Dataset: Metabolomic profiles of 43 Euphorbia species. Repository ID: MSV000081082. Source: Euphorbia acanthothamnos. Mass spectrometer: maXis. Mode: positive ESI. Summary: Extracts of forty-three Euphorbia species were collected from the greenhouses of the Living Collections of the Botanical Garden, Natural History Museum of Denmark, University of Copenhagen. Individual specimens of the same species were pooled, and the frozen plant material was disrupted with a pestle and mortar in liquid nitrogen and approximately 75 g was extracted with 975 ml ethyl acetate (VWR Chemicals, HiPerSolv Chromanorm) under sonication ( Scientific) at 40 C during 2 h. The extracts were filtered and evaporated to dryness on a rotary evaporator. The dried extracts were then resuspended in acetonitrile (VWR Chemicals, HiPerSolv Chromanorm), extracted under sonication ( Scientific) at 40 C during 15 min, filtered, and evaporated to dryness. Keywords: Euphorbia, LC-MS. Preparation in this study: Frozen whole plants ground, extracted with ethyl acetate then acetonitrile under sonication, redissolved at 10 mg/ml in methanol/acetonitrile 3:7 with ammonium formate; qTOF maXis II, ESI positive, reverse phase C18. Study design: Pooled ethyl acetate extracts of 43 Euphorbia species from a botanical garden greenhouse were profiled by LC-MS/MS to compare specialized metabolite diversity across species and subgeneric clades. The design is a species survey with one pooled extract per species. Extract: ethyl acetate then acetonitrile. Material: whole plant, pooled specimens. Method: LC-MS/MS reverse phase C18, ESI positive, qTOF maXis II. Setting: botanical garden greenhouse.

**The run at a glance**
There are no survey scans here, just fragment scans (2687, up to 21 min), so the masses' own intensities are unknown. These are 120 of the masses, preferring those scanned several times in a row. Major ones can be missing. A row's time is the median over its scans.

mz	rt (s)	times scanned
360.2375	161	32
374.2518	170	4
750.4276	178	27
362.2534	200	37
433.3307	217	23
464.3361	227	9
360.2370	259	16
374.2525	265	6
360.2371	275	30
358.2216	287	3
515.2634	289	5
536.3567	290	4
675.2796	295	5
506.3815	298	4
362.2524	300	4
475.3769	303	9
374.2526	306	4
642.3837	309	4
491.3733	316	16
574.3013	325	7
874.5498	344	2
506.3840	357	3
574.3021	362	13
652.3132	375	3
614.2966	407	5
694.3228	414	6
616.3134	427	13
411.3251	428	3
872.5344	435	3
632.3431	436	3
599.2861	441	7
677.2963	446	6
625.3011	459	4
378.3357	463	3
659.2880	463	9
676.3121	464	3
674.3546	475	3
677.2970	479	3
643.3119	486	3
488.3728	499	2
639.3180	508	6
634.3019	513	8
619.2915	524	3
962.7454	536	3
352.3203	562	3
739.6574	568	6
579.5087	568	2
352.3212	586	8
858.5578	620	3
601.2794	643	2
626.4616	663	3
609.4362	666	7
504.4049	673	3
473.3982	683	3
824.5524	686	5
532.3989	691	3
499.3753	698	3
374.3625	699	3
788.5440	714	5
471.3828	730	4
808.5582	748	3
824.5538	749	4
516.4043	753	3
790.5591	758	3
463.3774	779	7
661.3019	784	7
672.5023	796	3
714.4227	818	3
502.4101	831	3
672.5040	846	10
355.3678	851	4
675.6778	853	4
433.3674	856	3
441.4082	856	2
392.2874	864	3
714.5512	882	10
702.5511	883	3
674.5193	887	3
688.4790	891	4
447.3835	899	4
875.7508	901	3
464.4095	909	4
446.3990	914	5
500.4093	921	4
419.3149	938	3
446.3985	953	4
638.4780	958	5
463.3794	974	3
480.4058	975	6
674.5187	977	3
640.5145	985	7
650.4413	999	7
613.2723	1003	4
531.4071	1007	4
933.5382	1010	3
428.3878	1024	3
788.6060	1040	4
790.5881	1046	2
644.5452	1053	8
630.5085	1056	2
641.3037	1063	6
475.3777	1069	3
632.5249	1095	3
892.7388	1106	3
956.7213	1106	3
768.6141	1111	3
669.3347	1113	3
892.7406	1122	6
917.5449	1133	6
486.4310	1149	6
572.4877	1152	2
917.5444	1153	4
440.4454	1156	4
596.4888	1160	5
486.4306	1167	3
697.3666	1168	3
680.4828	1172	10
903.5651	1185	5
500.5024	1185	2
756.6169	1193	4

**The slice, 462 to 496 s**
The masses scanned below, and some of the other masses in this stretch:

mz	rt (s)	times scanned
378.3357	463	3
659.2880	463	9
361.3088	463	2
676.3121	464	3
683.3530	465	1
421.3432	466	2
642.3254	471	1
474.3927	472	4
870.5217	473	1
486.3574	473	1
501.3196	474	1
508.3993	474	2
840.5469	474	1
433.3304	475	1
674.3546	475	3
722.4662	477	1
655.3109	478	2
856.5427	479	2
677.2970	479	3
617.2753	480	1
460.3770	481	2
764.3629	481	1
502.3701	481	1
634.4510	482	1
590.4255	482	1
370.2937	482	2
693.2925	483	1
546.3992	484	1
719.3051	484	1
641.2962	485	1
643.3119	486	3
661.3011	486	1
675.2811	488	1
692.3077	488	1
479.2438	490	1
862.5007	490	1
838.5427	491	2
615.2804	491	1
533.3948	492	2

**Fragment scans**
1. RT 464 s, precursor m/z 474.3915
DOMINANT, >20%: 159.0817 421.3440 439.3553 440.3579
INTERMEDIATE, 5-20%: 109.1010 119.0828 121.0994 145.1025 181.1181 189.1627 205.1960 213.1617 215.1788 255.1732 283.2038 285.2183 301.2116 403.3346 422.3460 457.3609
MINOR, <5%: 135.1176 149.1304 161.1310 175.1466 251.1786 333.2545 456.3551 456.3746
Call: Ion C30H52NO3+, likely [M+NH4]+ of C30H48O3; structure open. Estimated probability 0.97.
Fragment ions: 109.1010 C8H13+; 175.1466 C13H19+; 189.1627 C14H21+; 213.1617 C16H21+; 215.1788 C16H23+; 251.1786 C19H23+; 255.1732 C18H23O+; 285.2183 C20H29O+ (loss of C10H23NO2); 403.3346 C30H43+; 421.3440 C30H45O+ (loss of 2 H2O + NH3); 439.3553 C30H47O2+ (loss of H2O + NH3)

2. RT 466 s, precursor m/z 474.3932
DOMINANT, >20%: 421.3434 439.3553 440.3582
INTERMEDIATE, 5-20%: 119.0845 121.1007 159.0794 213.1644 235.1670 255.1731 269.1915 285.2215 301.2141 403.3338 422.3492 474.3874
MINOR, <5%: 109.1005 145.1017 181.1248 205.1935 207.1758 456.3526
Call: Ion C30H52NO3+, likely [M+NH4]+ of C30H48O3; structure open. Estimated probability 0.98.
Fragment ions: 109.1005 C8H13+; 119.0845 C9H11+; 159.0794 C11H11O+; 205.1935 C15H25+; 235.1670 C15H23O2+; 255.1731 C18H23O+; 301.2141 C20H29O2+ (loss of C10H23NO); 403.3338 C30H43+; 421.3434 C30H45O+ (loss of 2 H2O + NH3); 439.3553 C30H47O2+ (loss of H2O + NH3); 474.3874 C30H52NO3+ precursor

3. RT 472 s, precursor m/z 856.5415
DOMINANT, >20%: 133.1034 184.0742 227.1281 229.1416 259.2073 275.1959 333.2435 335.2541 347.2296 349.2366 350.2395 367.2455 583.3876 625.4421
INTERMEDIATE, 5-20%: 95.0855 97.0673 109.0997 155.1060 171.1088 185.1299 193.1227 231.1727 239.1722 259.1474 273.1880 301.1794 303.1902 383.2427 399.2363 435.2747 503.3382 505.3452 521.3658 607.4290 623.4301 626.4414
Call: Small ions: 155.1060 C9H15O2+, 95.0855 C7H11+.

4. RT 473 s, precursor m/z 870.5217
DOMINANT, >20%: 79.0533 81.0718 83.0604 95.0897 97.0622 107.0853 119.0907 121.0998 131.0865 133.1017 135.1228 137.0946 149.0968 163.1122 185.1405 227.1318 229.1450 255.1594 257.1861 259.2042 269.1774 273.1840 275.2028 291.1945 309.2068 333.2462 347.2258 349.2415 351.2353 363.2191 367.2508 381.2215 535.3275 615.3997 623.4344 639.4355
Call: Small ions: 107.0853 C8H11+, 83.0604 C4H7N2+, 79.0533 C6H7+.

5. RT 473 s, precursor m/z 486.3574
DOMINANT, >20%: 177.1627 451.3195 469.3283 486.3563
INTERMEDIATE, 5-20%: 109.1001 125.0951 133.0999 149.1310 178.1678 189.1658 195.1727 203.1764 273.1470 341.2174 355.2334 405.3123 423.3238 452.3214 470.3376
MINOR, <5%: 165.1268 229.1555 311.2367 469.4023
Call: Ion formula C30H48NO4+; adduct and structure open. Estimated probability 1.00.
Fragment ions: 109.1001 C8H13+; 125.0951 C8H13O+; 133.0999 C10H13+; 149.1310 C11H17+; 165.1268 C11H17O+; 177.1627 C13H21+; 195.1727 C13H23O+; 273.1470 C17H21O3+; 405.3123 C29H41O+; 423.3238 C29H43O2+ (loss of CH5NO2); 451.3195 C30H43O3+ (loss of H2O + NH3); 469.3283 C30H45O4+ (loss of NH3); 470.3376 C30H46O4+•; 486.3563 C30H48NO4+ precursor

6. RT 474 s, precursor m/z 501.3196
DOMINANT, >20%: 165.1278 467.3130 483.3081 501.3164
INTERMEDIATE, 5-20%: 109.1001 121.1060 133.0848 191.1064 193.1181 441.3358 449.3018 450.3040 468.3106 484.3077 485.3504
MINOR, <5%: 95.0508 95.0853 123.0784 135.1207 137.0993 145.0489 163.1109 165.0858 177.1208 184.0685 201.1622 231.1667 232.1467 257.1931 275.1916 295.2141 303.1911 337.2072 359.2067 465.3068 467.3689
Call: Losses from the precursor: H2O to 483.3081. Small ions: 163.1109 C11H15O+, 109.1001 C8H13+, 95.0853 C7H11+.

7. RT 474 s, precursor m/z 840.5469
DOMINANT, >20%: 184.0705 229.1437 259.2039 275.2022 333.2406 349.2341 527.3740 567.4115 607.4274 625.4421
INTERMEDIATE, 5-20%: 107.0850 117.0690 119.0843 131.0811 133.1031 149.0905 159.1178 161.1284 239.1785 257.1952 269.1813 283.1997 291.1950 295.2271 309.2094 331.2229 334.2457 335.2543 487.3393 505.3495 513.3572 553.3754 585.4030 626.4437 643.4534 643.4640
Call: Small ions: 149.0905 C5H13N2O3+, 131.0811 C5H11N2O2+, 119.0843 C9H11+, 117.0690 C9H9+, 107.0850 C8H11+.

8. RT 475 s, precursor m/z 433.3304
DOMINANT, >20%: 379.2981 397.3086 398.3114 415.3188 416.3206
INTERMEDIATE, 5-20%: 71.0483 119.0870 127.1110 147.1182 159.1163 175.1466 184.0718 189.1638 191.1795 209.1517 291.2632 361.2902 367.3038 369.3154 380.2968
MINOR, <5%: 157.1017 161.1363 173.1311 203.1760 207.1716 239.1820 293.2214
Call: Tentative composition C27H45O4+. Another ion of the same compound would help confirm this. Estimated probability 0.90.
Fragment ions: 71.0483 C4H7O+; 127.1110 C8H15O+; 159.1163 C12H15+; 173.1311 C13H17+; 175.1466 C13H19+; 209.1517 C13H21O2+; 379.2981 C27H39O+ (loss of 3 H2O); 397.3086 C27H41O2+ (loss of 2 H2O); 415.3188 C27H43O3+ (loss of H2O)

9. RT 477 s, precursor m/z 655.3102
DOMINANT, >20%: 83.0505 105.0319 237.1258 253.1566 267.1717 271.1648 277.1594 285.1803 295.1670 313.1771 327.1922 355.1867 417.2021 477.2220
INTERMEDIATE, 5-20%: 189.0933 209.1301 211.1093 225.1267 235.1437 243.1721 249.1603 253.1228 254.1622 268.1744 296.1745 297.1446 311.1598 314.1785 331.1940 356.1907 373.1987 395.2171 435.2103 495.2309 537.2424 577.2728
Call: Ion C36H47O11+, likely [M+H]+ of C36H46O11; structure open. Estimated probability 0.86.
Fragment ions: 105.0319 C7H5O+; 225.1267 C16H17O+; 237.1258 C17H17O+; 243.1721 C17H23O+; 253.1566 C18H21O+; 267.1717 C19H23O+; 295.1670 C20H23O2+; 296.1745 C20H24O2+•; 313.1771 C20H25O3+; 327.1922 C21H27O3+; 355.1867 C22H27O4+; 373.1987 C22H29O5+; 417.2021 C27H29O4+; 477.2220 C29H33O6+ (loss of C7H14O5); 537.2424 C31H37O8+ (loss of C5H10O3)

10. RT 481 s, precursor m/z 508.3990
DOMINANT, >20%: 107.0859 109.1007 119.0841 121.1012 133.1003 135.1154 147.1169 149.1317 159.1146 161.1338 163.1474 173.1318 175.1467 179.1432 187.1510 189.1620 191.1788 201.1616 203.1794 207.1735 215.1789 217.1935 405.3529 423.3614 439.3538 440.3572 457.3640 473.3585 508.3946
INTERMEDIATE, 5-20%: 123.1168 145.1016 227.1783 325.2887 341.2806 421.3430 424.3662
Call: Ion C30H54NO5+, likely [M+NH4]+ of C30H50O5; structure open. Estimated probability 0.98.
Fragment ions: 109.1007 C8H13+; 119.0841 C9H11+; 123.1168 C9H15+; 133.1003 C10H13+; 135.1154 C10H15+; 147.1169 C11H15+; 149.1317 C11H17+; 163.1474 C12H19+; 173.1318 C13H17+; 175.1467 C13H19+; 189.1620 C14H21+; 191.1788 C14H23+; 201.1616 C15H21+; 207.1735 C14H23O+; 215.1789 C16H23+; 217.1935 C16H25+; 227.1783 C17H23+; 473.3585 C30H49O4+ (loss of H2O + NH3); 508.3946 C30H54NO5+ precursor

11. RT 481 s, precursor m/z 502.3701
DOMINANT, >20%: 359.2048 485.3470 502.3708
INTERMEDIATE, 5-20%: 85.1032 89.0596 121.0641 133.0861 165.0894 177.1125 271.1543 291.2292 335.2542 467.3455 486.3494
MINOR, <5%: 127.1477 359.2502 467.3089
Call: Small ions: 121.0641 C8H9O+, 89.0596 C4H9O2+.

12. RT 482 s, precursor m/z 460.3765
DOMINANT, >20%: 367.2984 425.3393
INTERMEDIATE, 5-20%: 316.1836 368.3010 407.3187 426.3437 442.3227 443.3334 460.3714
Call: Formula candidates: C29H50NO3+ 0.60. If right, neutral C29H49NO3, [M+H]+. Under C29H50NO3+: assigned ions: 425.3393 C29H45O2+, 367.2984 C26H39O+.

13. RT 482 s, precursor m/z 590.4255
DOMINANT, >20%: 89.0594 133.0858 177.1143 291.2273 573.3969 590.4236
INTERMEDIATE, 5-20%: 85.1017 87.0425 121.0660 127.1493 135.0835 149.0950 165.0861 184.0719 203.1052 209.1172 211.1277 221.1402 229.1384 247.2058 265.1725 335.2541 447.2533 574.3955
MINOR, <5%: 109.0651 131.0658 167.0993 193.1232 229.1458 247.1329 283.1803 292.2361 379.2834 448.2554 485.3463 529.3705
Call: Ion formula C31H60NO9+; adduct and structure open. This scan alone may not settle the call. Estimated probability 0.93.
Fragment ions: 87.0425 C4H7O2+; 149.0950 C10H13O+; 203.1052 C13H15O2+; 529.3705 C29H53O8+ (loss of C2H7NO); 573.3969 C31H57O9+ (loss of NH3); 590.4236 C31H60NO9+ precursor

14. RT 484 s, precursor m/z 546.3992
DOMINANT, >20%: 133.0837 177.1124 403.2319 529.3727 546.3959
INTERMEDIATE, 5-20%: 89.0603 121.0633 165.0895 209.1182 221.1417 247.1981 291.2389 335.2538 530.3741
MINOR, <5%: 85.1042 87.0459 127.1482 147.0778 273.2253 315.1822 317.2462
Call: Tentative composition C29H56NO8+.

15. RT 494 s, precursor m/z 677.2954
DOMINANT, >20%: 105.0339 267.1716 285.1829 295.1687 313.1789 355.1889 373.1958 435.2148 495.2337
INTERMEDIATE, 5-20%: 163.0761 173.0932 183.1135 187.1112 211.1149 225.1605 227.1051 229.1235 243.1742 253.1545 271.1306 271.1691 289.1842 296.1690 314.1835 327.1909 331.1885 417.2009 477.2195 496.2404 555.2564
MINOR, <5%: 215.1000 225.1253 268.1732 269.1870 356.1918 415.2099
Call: Ion C38H45O11+, likely [M+H]+ of C38H44O11; structure open. Estimated probability 0.79.
Fragment ions: 187.1112 C13H15O+; 225.1253 C16H17O+; 227.1051 C15H15O2+; 267.1716 C19H23O+; 271.1306 C17H19O3+; 285.1829 C19H25O2+; 295.1687 C20H23O2+; 313.1789 C20H25O3+; 331.1885 C20H27O4+; 355.1889 C22H27O4+; 415.2099 C24H31O6+; 435.2148 C27H31O5+; 495.2337 C29H35O7+ (loss of C9H10O4); 555.2564 C31H39O9+ (loss of C7H6O2)

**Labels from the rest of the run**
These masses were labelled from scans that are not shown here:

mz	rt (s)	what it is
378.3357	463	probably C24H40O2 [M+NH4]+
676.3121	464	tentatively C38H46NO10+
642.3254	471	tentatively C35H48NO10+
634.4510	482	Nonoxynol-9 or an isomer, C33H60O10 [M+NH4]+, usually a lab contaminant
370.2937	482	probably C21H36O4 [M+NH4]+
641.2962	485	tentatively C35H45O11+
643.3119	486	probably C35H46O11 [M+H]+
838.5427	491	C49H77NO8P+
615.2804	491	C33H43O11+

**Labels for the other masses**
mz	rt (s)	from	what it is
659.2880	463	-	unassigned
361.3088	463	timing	probably [M+H]+ of the molecule that gives 378.3357 (C24H40O2)
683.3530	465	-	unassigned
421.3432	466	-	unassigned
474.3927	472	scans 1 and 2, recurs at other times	probably C30H48O3 [M+NH4]+ (perhaps background, or a peak's tail)
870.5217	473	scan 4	unassigned
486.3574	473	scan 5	C30H48NO4+
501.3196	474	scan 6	unassigned
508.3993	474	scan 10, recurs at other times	probably C30H50O5 [M+NH4]+ (perhaps background, or a peak's tail)
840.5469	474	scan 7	unassigned
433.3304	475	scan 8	tentatively C27H45O4+
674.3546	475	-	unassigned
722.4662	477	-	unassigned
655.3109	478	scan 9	probably C36H46O11 [M+H]+
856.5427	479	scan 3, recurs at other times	unassigned (perhaps background, or a peak's tail)
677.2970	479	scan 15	probably C38H44O11 [M+H]+
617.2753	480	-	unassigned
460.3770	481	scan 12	unassigned
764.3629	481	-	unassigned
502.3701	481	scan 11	unassigned
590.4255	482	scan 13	probably C31H60NO9+
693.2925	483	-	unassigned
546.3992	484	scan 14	tentatively C29H56NO8+
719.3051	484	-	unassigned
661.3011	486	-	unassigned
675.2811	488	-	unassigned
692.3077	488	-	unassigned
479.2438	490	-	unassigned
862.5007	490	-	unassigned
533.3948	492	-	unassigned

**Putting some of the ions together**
- At 463 s, 2 masses probably come from one molecule, C24H40O2: 378.3357 [M+NH4]+ and 361.3088 [M+H]+.